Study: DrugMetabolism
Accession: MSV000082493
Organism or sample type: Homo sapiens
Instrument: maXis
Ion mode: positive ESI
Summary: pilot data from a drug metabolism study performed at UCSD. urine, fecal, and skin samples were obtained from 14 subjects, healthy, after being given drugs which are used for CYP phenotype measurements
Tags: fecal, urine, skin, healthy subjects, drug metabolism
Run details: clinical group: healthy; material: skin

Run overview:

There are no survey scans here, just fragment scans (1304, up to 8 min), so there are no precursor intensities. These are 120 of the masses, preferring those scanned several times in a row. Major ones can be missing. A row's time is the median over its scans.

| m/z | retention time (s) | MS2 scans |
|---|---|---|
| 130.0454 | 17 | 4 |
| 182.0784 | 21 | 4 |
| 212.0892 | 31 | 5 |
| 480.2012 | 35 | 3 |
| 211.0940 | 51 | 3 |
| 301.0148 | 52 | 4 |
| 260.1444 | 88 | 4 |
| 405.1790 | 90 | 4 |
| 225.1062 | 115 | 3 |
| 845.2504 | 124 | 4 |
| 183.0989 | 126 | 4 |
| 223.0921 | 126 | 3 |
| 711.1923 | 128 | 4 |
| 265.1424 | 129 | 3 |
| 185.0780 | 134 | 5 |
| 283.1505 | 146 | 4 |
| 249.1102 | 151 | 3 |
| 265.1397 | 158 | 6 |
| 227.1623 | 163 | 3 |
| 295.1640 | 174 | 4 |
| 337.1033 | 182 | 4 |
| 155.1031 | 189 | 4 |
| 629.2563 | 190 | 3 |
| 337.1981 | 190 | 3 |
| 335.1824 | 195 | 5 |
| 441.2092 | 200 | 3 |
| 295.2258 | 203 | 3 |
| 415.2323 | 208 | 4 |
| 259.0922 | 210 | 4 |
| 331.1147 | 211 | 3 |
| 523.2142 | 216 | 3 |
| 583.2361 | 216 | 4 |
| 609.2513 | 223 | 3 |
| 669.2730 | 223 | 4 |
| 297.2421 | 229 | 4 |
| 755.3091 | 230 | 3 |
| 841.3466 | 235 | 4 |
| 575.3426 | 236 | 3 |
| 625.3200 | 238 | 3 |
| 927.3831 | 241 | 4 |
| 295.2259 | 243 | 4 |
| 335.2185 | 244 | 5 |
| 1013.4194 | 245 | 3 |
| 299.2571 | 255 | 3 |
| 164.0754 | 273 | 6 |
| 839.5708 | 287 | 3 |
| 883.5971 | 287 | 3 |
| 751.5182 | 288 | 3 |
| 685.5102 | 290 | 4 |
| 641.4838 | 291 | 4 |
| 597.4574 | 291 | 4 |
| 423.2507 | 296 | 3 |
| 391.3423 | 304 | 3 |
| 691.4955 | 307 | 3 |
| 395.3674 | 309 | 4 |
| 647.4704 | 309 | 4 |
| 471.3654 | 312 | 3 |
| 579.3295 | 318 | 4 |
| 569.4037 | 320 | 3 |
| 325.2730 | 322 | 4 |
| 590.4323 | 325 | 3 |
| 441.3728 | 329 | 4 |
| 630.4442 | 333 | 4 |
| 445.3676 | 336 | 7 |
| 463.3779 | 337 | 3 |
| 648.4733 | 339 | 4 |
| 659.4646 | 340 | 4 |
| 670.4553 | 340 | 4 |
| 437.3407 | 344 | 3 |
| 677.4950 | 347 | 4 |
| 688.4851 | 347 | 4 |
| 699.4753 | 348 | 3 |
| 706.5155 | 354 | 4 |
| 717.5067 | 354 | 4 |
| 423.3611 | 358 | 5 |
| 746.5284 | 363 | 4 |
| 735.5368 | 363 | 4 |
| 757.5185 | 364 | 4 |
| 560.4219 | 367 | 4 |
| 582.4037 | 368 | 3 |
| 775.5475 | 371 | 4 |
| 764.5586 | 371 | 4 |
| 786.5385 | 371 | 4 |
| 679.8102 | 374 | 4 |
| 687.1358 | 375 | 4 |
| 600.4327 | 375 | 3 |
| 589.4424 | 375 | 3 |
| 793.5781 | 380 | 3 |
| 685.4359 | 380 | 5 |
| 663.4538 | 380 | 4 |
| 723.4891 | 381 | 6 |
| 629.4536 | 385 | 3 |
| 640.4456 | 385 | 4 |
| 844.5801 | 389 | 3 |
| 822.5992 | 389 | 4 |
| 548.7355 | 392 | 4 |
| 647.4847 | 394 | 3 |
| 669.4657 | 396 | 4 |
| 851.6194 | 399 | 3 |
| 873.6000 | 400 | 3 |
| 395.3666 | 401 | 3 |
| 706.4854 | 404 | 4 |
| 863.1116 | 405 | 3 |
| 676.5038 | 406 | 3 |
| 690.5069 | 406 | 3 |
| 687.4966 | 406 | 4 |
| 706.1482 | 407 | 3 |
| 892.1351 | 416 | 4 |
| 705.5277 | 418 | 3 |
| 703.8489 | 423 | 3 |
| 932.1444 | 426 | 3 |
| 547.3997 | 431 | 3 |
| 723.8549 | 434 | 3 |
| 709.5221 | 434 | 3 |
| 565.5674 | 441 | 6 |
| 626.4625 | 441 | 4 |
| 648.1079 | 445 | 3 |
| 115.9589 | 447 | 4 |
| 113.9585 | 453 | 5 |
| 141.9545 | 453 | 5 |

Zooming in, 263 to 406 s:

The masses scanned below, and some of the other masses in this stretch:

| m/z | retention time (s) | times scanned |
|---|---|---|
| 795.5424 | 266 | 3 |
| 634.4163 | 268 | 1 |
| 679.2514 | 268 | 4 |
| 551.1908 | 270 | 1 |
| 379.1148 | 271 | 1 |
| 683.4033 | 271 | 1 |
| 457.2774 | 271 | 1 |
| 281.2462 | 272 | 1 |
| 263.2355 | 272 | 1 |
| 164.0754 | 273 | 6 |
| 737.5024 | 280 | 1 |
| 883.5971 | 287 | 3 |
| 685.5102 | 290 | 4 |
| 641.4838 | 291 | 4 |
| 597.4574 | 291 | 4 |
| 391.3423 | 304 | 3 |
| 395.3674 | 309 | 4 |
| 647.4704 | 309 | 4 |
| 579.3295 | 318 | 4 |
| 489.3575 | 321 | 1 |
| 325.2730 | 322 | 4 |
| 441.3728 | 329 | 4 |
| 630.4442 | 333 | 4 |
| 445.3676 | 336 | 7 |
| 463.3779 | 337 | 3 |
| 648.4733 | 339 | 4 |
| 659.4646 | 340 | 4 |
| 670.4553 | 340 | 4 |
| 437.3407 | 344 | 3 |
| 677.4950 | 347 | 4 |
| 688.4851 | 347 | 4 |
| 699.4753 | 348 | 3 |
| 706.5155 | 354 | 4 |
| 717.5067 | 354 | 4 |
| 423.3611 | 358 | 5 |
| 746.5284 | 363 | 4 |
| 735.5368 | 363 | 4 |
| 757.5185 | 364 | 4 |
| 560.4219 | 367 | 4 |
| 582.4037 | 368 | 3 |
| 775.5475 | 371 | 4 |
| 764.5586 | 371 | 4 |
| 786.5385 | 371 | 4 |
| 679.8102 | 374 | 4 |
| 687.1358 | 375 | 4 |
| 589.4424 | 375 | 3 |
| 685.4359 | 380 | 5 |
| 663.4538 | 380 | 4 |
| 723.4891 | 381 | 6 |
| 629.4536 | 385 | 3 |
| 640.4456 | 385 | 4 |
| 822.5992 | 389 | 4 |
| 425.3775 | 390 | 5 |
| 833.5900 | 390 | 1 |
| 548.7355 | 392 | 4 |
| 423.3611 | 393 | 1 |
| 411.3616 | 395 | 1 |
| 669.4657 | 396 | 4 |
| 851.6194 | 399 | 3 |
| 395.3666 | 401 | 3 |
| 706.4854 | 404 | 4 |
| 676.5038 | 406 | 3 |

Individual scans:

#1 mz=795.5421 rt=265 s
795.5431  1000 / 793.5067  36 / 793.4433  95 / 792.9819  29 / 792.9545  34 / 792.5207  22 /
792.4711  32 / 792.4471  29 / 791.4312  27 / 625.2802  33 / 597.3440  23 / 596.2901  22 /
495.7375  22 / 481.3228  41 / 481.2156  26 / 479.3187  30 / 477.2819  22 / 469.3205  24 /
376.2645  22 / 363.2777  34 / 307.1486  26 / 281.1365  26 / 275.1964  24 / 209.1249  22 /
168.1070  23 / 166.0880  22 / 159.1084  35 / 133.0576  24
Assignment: Best ion formula, uncertain: C39H80NaO14+. This ion alone may not settle the call.

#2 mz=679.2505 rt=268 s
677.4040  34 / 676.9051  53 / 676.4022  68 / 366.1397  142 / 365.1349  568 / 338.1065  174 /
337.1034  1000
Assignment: Best ion formula, uncertain: C38H40NaO10+. This ion alone may not settle the call. Estimated probability 0.58.

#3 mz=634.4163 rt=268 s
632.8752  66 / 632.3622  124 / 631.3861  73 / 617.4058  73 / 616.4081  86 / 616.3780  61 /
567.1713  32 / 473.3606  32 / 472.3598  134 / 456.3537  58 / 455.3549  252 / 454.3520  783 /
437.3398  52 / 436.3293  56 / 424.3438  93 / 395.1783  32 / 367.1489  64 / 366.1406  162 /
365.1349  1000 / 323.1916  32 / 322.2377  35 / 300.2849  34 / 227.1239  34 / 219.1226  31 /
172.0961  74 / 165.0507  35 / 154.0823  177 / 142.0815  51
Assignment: Losses from the precursor: C6H10O5 to 472.3598, C6H12O6 to 454.3520. No confident formula. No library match.

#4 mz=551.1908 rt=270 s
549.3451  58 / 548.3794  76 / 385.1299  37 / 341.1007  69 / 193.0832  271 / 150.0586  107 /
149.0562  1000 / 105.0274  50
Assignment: Formula candidates: C22H35N2O12S+, score 0.09. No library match.

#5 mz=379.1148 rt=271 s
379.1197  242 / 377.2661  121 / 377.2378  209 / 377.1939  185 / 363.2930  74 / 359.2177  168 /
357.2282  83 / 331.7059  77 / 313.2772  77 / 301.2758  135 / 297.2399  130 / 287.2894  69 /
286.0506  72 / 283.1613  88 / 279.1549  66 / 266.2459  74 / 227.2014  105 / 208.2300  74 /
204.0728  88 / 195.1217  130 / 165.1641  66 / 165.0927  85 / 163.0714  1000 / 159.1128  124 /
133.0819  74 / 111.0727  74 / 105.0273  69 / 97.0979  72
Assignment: Best ion formula, uncertain: C20H20NaO6+.

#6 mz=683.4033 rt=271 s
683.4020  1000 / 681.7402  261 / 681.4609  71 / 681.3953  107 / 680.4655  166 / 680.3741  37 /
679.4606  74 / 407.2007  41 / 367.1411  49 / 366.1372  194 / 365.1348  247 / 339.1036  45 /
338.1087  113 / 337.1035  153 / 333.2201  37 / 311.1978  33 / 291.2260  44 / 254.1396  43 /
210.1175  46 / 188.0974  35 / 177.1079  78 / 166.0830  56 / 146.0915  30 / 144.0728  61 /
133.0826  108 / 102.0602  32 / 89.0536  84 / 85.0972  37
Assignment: Best ion formula, uncertain: C42H55N2O6+. This ion alone may not settle the call.

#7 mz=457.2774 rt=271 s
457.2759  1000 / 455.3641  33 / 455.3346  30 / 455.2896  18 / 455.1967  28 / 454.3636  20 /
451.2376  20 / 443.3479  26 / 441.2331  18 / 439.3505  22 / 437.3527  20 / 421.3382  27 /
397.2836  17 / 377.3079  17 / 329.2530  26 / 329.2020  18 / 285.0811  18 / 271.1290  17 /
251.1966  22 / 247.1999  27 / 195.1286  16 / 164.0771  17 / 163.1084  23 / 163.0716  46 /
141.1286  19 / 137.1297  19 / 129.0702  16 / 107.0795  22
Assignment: Best ion formula, uncertain: C22H42NaO8+. This ion alone may not settle the call.

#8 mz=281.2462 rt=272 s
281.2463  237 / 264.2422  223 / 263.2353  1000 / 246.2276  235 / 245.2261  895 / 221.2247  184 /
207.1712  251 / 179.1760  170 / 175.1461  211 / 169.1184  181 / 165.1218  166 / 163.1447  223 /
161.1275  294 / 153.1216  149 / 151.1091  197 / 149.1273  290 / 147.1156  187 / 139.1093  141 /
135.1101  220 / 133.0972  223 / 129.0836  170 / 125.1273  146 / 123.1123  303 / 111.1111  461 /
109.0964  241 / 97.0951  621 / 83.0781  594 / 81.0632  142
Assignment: Ion formula C18H33O2+; adduct and structure open. Some main peaks are unassigned, so the spectrum may be mixed.

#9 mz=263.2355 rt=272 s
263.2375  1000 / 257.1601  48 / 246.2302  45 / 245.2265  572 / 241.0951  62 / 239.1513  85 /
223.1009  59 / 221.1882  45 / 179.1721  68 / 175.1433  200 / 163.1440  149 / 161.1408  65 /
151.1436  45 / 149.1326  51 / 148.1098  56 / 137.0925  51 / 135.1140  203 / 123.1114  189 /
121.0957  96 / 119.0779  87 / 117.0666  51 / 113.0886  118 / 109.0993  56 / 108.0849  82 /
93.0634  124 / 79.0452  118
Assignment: Ion formula C18H31O+; adduct and structure open.

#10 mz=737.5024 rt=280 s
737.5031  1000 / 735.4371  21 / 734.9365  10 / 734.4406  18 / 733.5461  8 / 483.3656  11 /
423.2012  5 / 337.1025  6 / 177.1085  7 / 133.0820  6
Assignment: Best ion formula, uncertain: C36H74NaO13+. A better scan would help confirm this.

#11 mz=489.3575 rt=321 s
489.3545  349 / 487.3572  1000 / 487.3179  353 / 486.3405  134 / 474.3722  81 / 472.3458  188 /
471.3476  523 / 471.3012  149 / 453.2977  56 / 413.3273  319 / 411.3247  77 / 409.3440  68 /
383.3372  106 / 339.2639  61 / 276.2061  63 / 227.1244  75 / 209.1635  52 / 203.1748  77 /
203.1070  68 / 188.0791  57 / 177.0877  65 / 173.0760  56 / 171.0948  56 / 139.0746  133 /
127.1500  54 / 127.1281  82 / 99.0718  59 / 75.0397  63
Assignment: Best ion formula, uncertain: C30H49O5+.

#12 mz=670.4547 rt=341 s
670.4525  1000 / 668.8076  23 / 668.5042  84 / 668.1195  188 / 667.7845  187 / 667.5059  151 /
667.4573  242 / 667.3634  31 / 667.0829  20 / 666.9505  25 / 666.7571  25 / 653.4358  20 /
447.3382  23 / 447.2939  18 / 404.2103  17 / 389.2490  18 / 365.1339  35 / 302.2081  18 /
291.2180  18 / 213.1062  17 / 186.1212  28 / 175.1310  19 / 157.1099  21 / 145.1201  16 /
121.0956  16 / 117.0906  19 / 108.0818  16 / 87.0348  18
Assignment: Small ions: 121.0956 C4H13N2O2+, 108.0818 C7H10N+. No confident formula. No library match.

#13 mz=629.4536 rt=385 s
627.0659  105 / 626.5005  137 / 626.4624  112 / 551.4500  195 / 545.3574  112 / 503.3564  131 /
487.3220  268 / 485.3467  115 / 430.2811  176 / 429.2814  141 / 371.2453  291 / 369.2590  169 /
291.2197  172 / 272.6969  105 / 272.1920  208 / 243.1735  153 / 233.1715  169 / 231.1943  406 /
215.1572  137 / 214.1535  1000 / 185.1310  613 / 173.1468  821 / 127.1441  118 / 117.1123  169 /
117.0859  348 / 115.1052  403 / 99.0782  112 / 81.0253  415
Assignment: Small ions: 117.1123 C4H13N4+. No confident formula. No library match.

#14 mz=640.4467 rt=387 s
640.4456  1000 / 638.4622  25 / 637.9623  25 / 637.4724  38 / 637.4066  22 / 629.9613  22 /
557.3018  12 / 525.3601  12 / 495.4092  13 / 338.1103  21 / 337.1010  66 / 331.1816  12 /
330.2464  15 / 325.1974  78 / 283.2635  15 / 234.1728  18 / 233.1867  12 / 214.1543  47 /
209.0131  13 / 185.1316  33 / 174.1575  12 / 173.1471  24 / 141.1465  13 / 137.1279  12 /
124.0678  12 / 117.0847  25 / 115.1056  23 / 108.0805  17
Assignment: Small ions: 174.1575 C8H20N3O+, 108.0805 C7H10N+. No confident formula. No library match.

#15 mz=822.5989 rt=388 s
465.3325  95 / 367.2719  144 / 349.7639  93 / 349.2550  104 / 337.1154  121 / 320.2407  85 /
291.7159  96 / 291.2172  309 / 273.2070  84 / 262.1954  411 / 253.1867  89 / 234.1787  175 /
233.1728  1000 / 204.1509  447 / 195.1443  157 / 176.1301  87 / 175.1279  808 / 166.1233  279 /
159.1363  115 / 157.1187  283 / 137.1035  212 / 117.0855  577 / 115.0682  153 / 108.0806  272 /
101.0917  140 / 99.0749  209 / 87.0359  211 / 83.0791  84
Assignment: Small ions: 166.1233 C10H16NO+, 108.0806 C7H10N+. No confident formula. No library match.

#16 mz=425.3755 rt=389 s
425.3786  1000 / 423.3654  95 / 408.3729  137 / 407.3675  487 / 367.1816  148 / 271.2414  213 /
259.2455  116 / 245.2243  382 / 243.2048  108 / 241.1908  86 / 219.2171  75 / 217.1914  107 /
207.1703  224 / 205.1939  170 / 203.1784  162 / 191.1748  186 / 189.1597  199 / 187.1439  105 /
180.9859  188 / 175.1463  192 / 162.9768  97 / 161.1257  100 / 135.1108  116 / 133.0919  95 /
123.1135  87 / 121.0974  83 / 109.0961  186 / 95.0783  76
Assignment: Ion formula C30H49O+; adduct and structure open.

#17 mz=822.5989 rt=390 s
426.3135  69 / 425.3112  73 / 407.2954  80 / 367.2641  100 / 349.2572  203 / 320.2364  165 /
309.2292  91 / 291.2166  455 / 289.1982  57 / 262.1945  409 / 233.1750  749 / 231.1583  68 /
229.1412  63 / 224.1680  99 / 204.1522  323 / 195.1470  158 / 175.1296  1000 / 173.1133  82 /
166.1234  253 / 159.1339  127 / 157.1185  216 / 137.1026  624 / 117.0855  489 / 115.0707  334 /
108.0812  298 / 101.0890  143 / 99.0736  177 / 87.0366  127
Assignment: Small ions: 166.1234 C10H16NO+, 108.0812 C7H10N+. No confident formula. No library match.

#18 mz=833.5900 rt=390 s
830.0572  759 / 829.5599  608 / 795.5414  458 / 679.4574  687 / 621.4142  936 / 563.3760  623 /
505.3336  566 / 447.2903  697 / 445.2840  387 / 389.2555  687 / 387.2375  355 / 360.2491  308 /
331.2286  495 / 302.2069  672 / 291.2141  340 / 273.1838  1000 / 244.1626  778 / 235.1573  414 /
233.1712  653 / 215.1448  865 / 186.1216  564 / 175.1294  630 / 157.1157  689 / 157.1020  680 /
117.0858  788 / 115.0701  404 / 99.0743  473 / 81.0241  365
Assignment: Best ion formula, uncertain: C48H83NO8P+. What was isolated is the M+1 isotope of that ion.

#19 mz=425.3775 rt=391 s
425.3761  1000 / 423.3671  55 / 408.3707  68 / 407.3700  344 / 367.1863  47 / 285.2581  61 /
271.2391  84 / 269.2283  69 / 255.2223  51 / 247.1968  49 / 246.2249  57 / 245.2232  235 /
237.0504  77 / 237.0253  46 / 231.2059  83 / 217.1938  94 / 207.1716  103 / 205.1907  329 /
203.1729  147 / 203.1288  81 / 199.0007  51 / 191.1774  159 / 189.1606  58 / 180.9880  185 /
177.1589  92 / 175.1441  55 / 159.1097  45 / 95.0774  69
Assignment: Ion formula C30H49O+; adduct and structure open.

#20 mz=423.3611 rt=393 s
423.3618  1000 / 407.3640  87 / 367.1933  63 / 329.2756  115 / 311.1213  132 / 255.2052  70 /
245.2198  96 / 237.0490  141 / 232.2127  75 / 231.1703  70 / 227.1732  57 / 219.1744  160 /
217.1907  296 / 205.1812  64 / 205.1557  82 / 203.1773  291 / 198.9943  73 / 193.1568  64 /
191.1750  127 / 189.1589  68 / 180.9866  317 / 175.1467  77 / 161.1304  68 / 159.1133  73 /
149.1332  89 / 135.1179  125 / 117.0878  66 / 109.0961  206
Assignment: Best ion formula, uncertain: C30H47O+. The call may need more than this one scan.

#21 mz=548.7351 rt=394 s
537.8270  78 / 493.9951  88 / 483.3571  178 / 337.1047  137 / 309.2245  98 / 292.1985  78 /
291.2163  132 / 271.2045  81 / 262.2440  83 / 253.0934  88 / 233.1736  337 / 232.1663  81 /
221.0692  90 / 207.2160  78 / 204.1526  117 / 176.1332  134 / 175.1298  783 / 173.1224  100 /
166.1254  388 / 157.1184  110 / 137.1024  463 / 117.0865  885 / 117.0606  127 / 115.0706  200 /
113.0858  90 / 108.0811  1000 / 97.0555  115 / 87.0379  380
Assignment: Small ions: 108.0811 C7H10N+. No confident formula. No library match.

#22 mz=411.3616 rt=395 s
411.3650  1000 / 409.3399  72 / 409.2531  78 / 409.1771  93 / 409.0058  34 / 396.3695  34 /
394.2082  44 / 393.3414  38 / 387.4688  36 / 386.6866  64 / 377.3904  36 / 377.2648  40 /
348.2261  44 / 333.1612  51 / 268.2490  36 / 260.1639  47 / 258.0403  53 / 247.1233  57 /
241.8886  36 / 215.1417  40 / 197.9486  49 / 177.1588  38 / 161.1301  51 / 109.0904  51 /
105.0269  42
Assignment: Best ion formula, uncertain: C29H47O+. A better scan would help confirm this.

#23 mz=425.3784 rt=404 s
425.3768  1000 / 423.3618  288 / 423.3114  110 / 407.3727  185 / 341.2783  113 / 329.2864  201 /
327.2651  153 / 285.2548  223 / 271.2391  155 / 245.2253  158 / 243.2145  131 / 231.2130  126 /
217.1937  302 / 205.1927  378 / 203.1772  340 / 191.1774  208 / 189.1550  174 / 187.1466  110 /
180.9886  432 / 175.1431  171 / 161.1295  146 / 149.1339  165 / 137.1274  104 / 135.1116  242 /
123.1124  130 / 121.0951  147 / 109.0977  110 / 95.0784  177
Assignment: Ion formula C30H49O+; adduct and structure open.

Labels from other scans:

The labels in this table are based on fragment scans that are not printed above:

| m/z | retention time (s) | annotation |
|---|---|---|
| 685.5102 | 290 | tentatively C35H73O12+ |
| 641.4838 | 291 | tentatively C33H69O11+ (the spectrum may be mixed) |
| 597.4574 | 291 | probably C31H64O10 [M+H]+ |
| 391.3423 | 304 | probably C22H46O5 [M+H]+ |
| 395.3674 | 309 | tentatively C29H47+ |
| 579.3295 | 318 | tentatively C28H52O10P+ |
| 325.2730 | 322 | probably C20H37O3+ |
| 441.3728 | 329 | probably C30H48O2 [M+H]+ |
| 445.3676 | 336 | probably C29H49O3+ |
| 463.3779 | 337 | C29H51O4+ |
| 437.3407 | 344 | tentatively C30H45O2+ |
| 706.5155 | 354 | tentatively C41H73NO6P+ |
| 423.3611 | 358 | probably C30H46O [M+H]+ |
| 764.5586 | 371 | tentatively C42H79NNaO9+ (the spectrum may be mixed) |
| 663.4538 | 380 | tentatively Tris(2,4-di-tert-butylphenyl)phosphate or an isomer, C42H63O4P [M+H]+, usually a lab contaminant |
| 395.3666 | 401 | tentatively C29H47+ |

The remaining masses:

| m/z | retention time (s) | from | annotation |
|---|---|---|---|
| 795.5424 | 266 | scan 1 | tentatively C39H80NaO14+ |
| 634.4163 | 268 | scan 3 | unassigned |
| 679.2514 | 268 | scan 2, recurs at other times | tentatively C38H40NaO10+ (perhaps background, or a peak's tail) |
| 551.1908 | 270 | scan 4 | unassigned |
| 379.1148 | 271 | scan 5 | tentatively C20H20NaO6+ |
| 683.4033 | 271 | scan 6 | tentatively C42H55N2O6+ |
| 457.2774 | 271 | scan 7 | tentatively C22H42NaO8+ |
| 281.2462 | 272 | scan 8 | probably C18H33O2+ (the spectrum may be mixed) |
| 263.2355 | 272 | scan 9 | probably C18H31O+ |
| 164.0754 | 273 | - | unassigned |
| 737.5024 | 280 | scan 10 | tentatively C36H74NaO13+ |
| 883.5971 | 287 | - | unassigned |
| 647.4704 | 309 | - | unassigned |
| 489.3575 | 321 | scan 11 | tentatively C30H49O5+ |
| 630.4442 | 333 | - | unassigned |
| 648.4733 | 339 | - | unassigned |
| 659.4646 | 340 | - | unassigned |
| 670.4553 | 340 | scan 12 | unassigned |
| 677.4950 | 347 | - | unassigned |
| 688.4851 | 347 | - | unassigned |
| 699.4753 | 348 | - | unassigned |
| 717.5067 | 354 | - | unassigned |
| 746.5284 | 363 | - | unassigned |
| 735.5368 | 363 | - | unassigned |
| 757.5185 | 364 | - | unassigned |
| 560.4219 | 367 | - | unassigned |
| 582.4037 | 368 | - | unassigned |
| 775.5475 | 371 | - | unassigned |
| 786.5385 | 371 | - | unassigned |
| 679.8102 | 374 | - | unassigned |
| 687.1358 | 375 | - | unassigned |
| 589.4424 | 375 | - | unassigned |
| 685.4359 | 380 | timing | probably [M+Na]+ of the molecule that gives 663.4538 (tentatively Tris(2,4-di-tert-butylphenyl)phosphate or an isomer), usually a lab contaminant |
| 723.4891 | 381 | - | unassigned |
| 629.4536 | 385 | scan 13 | unassigned |
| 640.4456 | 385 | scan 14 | unassigned |
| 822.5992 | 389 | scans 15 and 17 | unassigned |
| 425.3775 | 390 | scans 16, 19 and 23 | probably C30H49O+ |
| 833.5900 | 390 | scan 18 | perhaps an isotope peak of C48H83NO8P+ |
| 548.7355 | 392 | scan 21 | unassigned |
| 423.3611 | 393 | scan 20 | tentatively C30H47O+ |
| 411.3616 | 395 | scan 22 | tentatively C29H47O+ |
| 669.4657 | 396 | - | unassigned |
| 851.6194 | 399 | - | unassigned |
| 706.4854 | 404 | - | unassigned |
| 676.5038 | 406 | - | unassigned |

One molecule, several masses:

- At 380 s, 2 masses probably come from one molecule, tentatively Tris(2,4-di-tert-butylphenyl)phosphate or an isomer (C42H63O4P), usually a lab contaminant: 663.4538 [M+H]+ and 685.4359 [M+Na]+.